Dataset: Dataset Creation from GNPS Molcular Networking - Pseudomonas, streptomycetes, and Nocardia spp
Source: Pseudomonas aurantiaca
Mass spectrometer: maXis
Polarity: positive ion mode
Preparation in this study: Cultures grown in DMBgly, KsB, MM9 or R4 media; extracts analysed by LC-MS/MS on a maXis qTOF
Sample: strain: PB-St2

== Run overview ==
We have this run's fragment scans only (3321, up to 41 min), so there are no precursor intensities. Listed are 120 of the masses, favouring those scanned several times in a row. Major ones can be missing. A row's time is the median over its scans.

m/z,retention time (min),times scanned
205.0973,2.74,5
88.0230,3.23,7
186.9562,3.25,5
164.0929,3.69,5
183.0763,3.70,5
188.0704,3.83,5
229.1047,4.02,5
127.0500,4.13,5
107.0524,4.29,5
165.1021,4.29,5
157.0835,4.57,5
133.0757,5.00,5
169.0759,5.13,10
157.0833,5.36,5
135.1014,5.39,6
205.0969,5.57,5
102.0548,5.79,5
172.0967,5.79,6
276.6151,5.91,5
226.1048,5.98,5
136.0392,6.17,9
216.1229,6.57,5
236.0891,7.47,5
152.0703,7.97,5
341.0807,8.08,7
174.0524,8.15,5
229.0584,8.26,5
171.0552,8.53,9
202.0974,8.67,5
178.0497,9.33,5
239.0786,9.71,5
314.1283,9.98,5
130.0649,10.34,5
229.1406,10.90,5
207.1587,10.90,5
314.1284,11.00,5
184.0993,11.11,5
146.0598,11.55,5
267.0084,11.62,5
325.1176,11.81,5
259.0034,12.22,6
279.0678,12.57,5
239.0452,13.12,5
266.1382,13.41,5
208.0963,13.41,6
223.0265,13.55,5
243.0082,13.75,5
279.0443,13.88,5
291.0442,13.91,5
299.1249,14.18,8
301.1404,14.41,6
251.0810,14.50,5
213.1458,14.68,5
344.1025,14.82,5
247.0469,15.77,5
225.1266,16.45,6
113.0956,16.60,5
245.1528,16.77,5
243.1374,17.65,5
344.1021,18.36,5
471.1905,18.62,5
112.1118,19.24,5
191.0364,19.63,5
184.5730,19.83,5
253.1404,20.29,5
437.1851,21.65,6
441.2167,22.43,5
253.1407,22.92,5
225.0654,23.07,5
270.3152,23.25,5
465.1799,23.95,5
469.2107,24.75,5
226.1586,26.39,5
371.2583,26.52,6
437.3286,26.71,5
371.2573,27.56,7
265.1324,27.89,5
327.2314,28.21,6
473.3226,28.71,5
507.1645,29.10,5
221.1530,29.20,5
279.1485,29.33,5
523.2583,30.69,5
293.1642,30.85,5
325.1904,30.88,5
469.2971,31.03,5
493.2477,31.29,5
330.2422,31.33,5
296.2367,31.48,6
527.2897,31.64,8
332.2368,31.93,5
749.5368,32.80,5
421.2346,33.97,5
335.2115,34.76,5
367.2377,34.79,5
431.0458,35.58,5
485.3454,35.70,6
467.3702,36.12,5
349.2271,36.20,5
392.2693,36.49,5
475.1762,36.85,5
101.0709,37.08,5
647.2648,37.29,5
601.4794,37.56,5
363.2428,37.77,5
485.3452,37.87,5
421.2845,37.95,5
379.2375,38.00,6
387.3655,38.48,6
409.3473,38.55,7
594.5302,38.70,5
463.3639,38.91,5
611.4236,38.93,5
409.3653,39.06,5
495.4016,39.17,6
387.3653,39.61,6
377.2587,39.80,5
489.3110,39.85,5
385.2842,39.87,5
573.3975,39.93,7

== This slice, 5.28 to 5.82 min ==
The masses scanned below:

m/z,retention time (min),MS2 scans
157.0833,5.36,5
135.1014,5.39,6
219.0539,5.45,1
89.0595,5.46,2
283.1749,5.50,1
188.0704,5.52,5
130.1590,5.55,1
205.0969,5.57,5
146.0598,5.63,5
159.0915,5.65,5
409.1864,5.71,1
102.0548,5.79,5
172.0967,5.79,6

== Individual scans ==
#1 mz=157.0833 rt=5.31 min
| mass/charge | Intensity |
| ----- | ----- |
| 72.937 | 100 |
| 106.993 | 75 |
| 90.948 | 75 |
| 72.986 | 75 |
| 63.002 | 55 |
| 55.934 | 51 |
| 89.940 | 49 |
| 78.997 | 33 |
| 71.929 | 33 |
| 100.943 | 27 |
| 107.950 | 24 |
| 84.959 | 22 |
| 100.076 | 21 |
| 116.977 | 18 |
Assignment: No annotation.

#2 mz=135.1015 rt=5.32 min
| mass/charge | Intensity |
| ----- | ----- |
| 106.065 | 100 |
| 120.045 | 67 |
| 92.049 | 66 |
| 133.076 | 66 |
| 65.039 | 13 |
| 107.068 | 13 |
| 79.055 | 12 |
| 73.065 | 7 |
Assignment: Ion C6H15O3+, likely [M+H]+ of C6H14O3; structure open. Some main peaks are unassigned, so the spectrum may be mixed.

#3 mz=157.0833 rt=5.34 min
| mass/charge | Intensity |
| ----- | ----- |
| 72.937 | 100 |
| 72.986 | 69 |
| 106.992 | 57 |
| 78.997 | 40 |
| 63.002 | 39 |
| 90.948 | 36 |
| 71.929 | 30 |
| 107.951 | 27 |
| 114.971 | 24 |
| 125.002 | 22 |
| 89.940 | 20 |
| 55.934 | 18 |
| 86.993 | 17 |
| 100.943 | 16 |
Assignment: Comes out with scan 2, and the two masses fit one molecule, C6H14O3, as [M+H]+ there and [M+Na]+ here. That would make the ion C6H14NaO3+.

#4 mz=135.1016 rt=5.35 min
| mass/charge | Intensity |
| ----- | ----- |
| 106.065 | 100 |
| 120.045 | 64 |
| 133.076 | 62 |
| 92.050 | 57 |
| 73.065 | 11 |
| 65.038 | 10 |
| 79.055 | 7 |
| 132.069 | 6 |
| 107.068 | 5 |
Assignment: Ion C6H15O3+, likely [M+H]+ of C6H14O3; structure open. Some main peaks are unassigned, so the spectrum may be mixed.

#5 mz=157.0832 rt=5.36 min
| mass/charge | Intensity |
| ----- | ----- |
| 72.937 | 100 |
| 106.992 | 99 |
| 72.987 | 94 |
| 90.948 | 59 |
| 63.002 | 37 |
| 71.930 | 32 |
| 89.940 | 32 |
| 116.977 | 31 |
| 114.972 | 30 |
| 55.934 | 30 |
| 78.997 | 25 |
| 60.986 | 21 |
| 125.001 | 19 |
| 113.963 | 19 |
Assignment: Elutes with scan 2, and together they fit one molecule, C6H14O3, as [M+H]+ there and [M+Na]+ here. That would make the ion C6H14NaO3+.

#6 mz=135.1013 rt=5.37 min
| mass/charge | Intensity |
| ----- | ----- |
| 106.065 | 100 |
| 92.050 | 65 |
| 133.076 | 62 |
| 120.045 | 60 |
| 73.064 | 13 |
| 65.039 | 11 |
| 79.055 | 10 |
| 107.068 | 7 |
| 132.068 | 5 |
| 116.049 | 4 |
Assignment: Ion C6H15O3+, likely [M+H]+ of C6H14O3; structure open. Some main peaks are unassigned, so the spectrum may be mixed.

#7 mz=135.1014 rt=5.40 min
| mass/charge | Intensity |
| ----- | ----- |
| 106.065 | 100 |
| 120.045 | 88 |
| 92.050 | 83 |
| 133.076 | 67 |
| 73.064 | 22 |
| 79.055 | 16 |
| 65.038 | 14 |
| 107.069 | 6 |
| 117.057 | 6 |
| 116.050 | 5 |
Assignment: Ion C6H15O3+, likely [M+H]+ of C6H14O3; structure open. Some main peaks are unassigned, so the spectrum may be mixed.

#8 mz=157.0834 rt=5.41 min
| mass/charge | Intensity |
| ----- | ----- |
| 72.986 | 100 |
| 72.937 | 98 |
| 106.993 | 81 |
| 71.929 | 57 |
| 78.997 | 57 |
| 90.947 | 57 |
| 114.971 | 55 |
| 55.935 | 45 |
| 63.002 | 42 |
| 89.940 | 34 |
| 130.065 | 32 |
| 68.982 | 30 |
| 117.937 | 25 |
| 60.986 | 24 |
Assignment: Appears at about the same time as scan 2, and the two masses fit one molecule, C6H14O3, as [M+H]+ there and [M+Na]+ here. Without that clue: No annotation.

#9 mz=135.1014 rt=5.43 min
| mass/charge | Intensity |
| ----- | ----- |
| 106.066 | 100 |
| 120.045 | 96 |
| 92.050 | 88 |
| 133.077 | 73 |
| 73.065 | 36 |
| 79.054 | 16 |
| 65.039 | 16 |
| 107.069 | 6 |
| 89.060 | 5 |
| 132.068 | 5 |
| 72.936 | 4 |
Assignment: Ion C6H15O3+, likely [M+H]+ of C6H14O3; structure open. Some main peaks are unassigned, so the spectrum may be mixed.

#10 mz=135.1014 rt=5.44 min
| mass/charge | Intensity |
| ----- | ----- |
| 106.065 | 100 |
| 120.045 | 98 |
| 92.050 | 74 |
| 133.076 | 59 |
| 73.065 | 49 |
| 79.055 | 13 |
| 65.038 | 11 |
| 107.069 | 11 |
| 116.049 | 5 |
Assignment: Ion C6H15O3+, likely [M+H]+ of C6H14O3; structure open. Some main peaks are unassigned, so the spectrum may be mixed.

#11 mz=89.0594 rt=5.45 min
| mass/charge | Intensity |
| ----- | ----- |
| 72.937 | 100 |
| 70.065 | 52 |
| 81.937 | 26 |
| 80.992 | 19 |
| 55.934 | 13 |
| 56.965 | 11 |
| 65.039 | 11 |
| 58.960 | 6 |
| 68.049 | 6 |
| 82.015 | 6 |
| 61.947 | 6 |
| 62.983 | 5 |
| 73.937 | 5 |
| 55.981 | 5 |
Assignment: Unassigned.

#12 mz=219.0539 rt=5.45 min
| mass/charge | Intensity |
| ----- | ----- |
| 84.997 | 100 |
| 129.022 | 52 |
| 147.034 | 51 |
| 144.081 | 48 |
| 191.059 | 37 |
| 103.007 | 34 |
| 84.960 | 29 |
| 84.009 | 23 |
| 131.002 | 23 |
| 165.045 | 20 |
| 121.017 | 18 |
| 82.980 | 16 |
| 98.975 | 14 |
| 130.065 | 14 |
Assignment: Precursor loses CO to 191.059.

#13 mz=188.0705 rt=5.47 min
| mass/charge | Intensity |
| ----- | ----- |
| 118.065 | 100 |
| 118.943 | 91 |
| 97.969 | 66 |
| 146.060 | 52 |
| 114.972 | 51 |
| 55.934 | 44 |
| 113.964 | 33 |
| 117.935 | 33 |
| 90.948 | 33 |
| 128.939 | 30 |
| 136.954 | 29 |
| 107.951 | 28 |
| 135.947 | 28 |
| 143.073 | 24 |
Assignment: Ion formula probably C11H10NO2+. Some main peaks are unassigned, so the spectrum may be mixed.

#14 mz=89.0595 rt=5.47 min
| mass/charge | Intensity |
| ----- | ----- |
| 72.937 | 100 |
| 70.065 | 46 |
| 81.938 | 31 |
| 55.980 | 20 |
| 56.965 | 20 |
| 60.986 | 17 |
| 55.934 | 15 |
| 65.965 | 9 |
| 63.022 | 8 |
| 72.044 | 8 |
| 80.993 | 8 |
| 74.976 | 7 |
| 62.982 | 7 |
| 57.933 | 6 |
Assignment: Unknown.

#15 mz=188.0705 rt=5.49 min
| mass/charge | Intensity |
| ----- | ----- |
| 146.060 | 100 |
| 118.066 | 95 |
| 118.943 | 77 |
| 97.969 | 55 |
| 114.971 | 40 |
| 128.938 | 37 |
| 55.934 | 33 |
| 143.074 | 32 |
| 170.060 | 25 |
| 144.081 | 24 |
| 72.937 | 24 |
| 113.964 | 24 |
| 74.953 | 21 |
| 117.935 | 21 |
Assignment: Ion formula C11H10NO2+; adduct and structure open. Some main peaks are unassigned, so the spectrum may be mixed.

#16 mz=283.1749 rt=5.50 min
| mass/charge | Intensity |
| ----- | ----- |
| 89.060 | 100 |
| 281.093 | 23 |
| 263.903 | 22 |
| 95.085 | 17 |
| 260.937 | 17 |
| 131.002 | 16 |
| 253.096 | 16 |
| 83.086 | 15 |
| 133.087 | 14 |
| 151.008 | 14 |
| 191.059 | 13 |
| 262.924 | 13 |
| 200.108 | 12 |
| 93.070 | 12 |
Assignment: [M+H]+ of C12H26O7; best candidate, uncertain: Hexaethylene glycol, OCCOCCOCCOCCOCCOCCO. Some main peaks are unassigned, so the spectrum may be mixed.

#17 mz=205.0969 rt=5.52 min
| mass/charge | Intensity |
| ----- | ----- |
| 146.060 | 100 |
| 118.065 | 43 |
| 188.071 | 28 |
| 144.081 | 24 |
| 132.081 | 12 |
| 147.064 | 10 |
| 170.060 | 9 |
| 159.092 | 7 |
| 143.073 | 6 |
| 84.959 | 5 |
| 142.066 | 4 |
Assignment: Ion C11H13N2O2+, likely [M+H]+ of C11H12N2O2; structure open. Class: Indoles and derivatives.
Annotated peaks: 118.065 = C8H8N+ | 132.081 = C9H10N+ | 142.066 = C10H8N+ | 144.081 = C10H10N+ | 146.060 = C9H8NO+ | 159.092 = C10H11N2+ | 170.060 = C11H8NO+ | 188.071 = C11H10NO2+

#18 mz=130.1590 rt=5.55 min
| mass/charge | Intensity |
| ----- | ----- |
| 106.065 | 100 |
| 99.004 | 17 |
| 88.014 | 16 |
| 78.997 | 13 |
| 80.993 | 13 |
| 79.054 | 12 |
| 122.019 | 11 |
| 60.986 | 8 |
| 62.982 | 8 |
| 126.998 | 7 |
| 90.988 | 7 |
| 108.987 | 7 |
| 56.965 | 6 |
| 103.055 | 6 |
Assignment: Ion formula probably C8H20N+. Some main peaks are unassigned, so the spectrum may be mixed.

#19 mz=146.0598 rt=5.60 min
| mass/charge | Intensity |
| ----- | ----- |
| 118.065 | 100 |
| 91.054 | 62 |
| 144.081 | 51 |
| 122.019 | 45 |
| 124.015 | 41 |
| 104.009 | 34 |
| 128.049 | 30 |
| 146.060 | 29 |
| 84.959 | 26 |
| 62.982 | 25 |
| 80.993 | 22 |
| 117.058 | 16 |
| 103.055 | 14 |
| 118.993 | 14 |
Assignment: Ion formula C9H8NO+; adduct and structure open. Possibly formed in the source. Some main peaks are unassigned, so the spectrum may be mixed.

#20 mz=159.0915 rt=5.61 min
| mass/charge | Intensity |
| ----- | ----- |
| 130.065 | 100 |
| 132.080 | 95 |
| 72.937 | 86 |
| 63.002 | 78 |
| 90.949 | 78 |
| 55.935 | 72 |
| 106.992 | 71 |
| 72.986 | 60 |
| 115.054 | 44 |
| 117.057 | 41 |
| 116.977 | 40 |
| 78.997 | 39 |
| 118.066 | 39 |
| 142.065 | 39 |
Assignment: Ion formula probably C10H11N2+. Some main peaks are unassigned, so the spectrum may be mixed.

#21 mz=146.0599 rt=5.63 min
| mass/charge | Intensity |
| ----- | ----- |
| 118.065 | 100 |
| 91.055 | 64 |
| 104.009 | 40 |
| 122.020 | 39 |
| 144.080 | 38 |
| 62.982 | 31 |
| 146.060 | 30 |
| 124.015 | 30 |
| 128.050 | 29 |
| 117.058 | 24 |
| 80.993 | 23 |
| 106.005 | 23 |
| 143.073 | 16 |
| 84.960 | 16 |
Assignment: Ion formula C9H8NO+; adduct and structure open. Possibly formed in the source. Some main peaks are unassigned, so the spectrum may be mixed.

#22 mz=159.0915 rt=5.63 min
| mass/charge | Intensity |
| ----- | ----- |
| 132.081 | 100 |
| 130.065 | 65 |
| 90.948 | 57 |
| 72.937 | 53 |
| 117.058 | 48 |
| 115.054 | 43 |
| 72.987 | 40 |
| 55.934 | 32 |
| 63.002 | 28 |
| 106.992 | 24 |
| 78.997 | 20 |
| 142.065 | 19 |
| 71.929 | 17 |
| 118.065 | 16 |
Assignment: Ion C10H11N2+, likely [M+H]+ of C10H10N2; structure open. Some main peaks are unassigned, so the spectrum may be mixed.

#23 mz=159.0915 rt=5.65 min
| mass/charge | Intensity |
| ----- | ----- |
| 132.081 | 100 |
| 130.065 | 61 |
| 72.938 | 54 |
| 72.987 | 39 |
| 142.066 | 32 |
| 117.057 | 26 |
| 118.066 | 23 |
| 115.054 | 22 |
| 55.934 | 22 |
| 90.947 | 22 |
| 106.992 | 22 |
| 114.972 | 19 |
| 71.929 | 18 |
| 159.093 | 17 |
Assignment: Ion C10H11N2+, likely [M+H]+ of C10H10N2; structure open. Some main peaks are unassigned, so the spectrum may be mixed.

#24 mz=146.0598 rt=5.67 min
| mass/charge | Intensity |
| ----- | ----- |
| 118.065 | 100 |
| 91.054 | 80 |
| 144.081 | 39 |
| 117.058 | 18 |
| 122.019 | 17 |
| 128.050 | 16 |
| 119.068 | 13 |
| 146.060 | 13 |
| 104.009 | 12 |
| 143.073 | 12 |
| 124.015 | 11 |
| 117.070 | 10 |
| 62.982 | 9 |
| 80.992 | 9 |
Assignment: Ion formula C9H8NO+; adduct and structure open. Class: Indoles and derivatives. Possibly formed in the source.
Annotated peaks: 91.054 = C7H7+ | 117.058 = C8H7N+• | 118.065 = C8H8N+ | 128.050 = C9H6N+ | 146.060 = C9H8NO+ (precursor)

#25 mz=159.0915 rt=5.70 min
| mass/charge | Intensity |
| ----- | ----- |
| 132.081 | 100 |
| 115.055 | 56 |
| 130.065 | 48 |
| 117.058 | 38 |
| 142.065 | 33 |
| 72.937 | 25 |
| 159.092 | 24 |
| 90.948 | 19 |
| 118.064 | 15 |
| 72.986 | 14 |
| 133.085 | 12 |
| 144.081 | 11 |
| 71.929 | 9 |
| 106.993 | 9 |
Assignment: Ion C10H11N2+, likely [M+H]+ of C10H10N2; structure open.
Annotated peaks: 115.055 = C9H7+ | 117.058 = C8H7N+• | 118.064 = C8H8N+ | 130.065 = C9H8N+ | 132.081 = C9H10N+ | 142.065 = C10H8N+ | 159.092 = C10H11N2+ (precursor)
Chance of each structure for C10H10N2 [M+H]+: 1,2,3,4-tetrahydropyrrolo[2,3-b]indole, c1ccc2c3c([nH]c2c1)NCC3, p=18% | 4-(1H-pyridin-4-ylidene)-1H-pyridine, C1=CC(=C2C=CNC=C2)C=CN1, p=7% | 3-(aziridin-2-yl)-1H-indole, c1ccc2c(C3CN3)c[nH]c2c1, p=5% | 1,2,3,4-tetrahydropyrrolo[3,4-b]indole, c1ccc2c3c([nH]c2c1)CNC3, p=5% | 2-(1H-indol-3-yl)ethanimine, N=CCc1c[nH]c2ccccc12, p=4% | something else, p=61%

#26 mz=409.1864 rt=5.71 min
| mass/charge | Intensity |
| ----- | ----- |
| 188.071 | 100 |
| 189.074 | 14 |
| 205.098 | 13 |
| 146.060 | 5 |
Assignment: Ion formula C22H25N4O4+; adduct and structure open. Class: Indoles and derivatives.
Annotated peaks: 146.060 = C9H8NO+ | 188.071 = C11H10NO2+ | 205.098 = C11H13N2O2+

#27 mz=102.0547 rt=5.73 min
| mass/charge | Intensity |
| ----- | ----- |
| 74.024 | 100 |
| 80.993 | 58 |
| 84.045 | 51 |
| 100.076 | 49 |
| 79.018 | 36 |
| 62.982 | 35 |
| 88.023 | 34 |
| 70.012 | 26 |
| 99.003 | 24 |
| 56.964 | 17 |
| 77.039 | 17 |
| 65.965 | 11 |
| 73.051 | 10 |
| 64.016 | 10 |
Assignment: Ion C4H8NO2+, likely [M+H]+ of C4H7NO2; structure open. Some main peaks are unassigned, so the spectrum may be mixed.

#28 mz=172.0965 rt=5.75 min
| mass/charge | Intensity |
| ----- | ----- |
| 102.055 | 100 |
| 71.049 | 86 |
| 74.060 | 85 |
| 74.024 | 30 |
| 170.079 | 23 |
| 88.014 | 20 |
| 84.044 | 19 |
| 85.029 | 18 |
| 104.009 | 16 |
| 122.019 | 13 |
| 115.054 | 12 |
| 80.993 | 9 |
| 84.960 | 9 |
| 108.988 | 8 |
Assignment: [M+H]+ of C8H13NO3; best candidate, uncertain: C4-homoserine lactone, CCCC(=O)NC1CCOC1=O. Class: Carboxylic acids and derivatives.
Annotated peaks: 71.049 = C4H7O+ | 74.024 = C2H4NO2+ | 74.060 = C3H8NO+ | 84.044 = C4H6NO+ | 85.029 = C4H5O2+ | 102.055 = C4H8NO2+
Chance of each structure for C8H13NO3 [M+H]+: C4-homoserine lactone, CCCC(=O)NC1CCOC1=O, p=51% | something else, p=49%

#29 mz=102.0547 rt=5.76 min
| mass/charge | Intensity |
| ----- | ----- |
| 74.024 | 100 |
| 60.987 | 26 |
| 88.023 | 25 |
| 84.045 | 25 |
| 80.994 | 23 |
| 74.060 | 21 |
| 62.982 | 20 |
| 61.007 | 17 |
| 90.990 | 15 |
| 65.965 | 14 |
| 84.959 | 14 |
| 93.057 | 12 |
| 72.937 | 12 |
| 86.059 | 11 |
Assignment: Ion C4H8NO2+, likely [M+H]+ of C4H7NO2; structure open. Some main peaks are unassigned, so the spectrum may be mixed.

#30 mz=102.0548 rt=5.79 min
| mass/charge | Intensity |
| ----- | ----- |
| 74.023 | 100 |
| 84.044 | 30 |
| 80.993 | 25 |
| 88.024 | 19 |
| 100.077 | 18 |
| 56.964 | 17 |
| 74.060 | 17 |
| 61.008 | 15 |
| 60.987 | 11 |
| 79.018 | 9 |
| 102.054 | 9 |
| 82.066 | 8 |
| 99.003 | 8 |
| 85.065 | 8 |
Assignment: Ion C4H8NO2+, likely [M+H]+ of C4H7NO2; structure open.
Annotated peaks: 74.023 = C2H4NO2+ | 74.060 = C3H8NO+ | 84.044 = C4H6NO+
Chance of each structure: Homoserine lactone, NC1CCOC1=O as [M+H]+, p=5% | Homoserine, NC(CCO)C(=O)O as [M+H-H2O]+, p=5% | something else, p=90%

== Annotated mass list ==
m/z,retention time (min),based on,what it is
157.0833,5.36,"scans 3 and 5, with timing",probably [M+Na]+ of the molecule that gives 135.1014 (C6H14O3)
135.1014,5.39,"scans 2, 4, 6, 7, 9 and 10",probably C6H14O3 [M+H]+ (the spectrum may be mixed)
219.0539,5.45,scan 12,not assigned
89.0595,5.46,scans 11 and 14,not assigned
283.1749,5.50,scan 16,"tentatively Hexaethylene glycol, C12H26O7 [M+H]+ (the spectrum may be mixed), usually a lab contaminant"
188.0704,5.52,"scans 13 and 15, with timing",probably [M+H-NH3]+ of the molecule that gives 205.0969 (C11H12N2O2)
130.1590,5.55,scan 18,tentatively C8H20N+ (the spectrum may be mixed)
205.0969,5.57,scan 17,probably C11H12N2O2 [M+H]+
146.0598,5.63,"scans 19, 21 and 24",probably C9H8NO+ (the spectrum may be mixed)
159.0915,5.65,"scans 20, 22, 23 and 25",probably C10H10N2 [M+H]+ (the spectrum may be mixed)
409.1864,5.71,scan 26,C22H25N4O4+
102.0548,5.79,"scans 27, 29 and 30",probably C4H7NO2 [M+H]+ (the spectrum may be mixed)
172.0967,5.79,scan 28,"tentatively C4-homoserine lactone, C8H13NO3 [M+H]+"

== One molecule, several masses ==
- At 5.39 min, 2 masses probably come from one molecule, C6H14O3: 135.1014 [M+H]+ and 157.0833 [M+Na]+.
- At 5.57 min, 2 masses probably come from one molecule, C11H12N2O2: 205.0969 [M+H]+ and 188.0704 [M+H-NH3]+.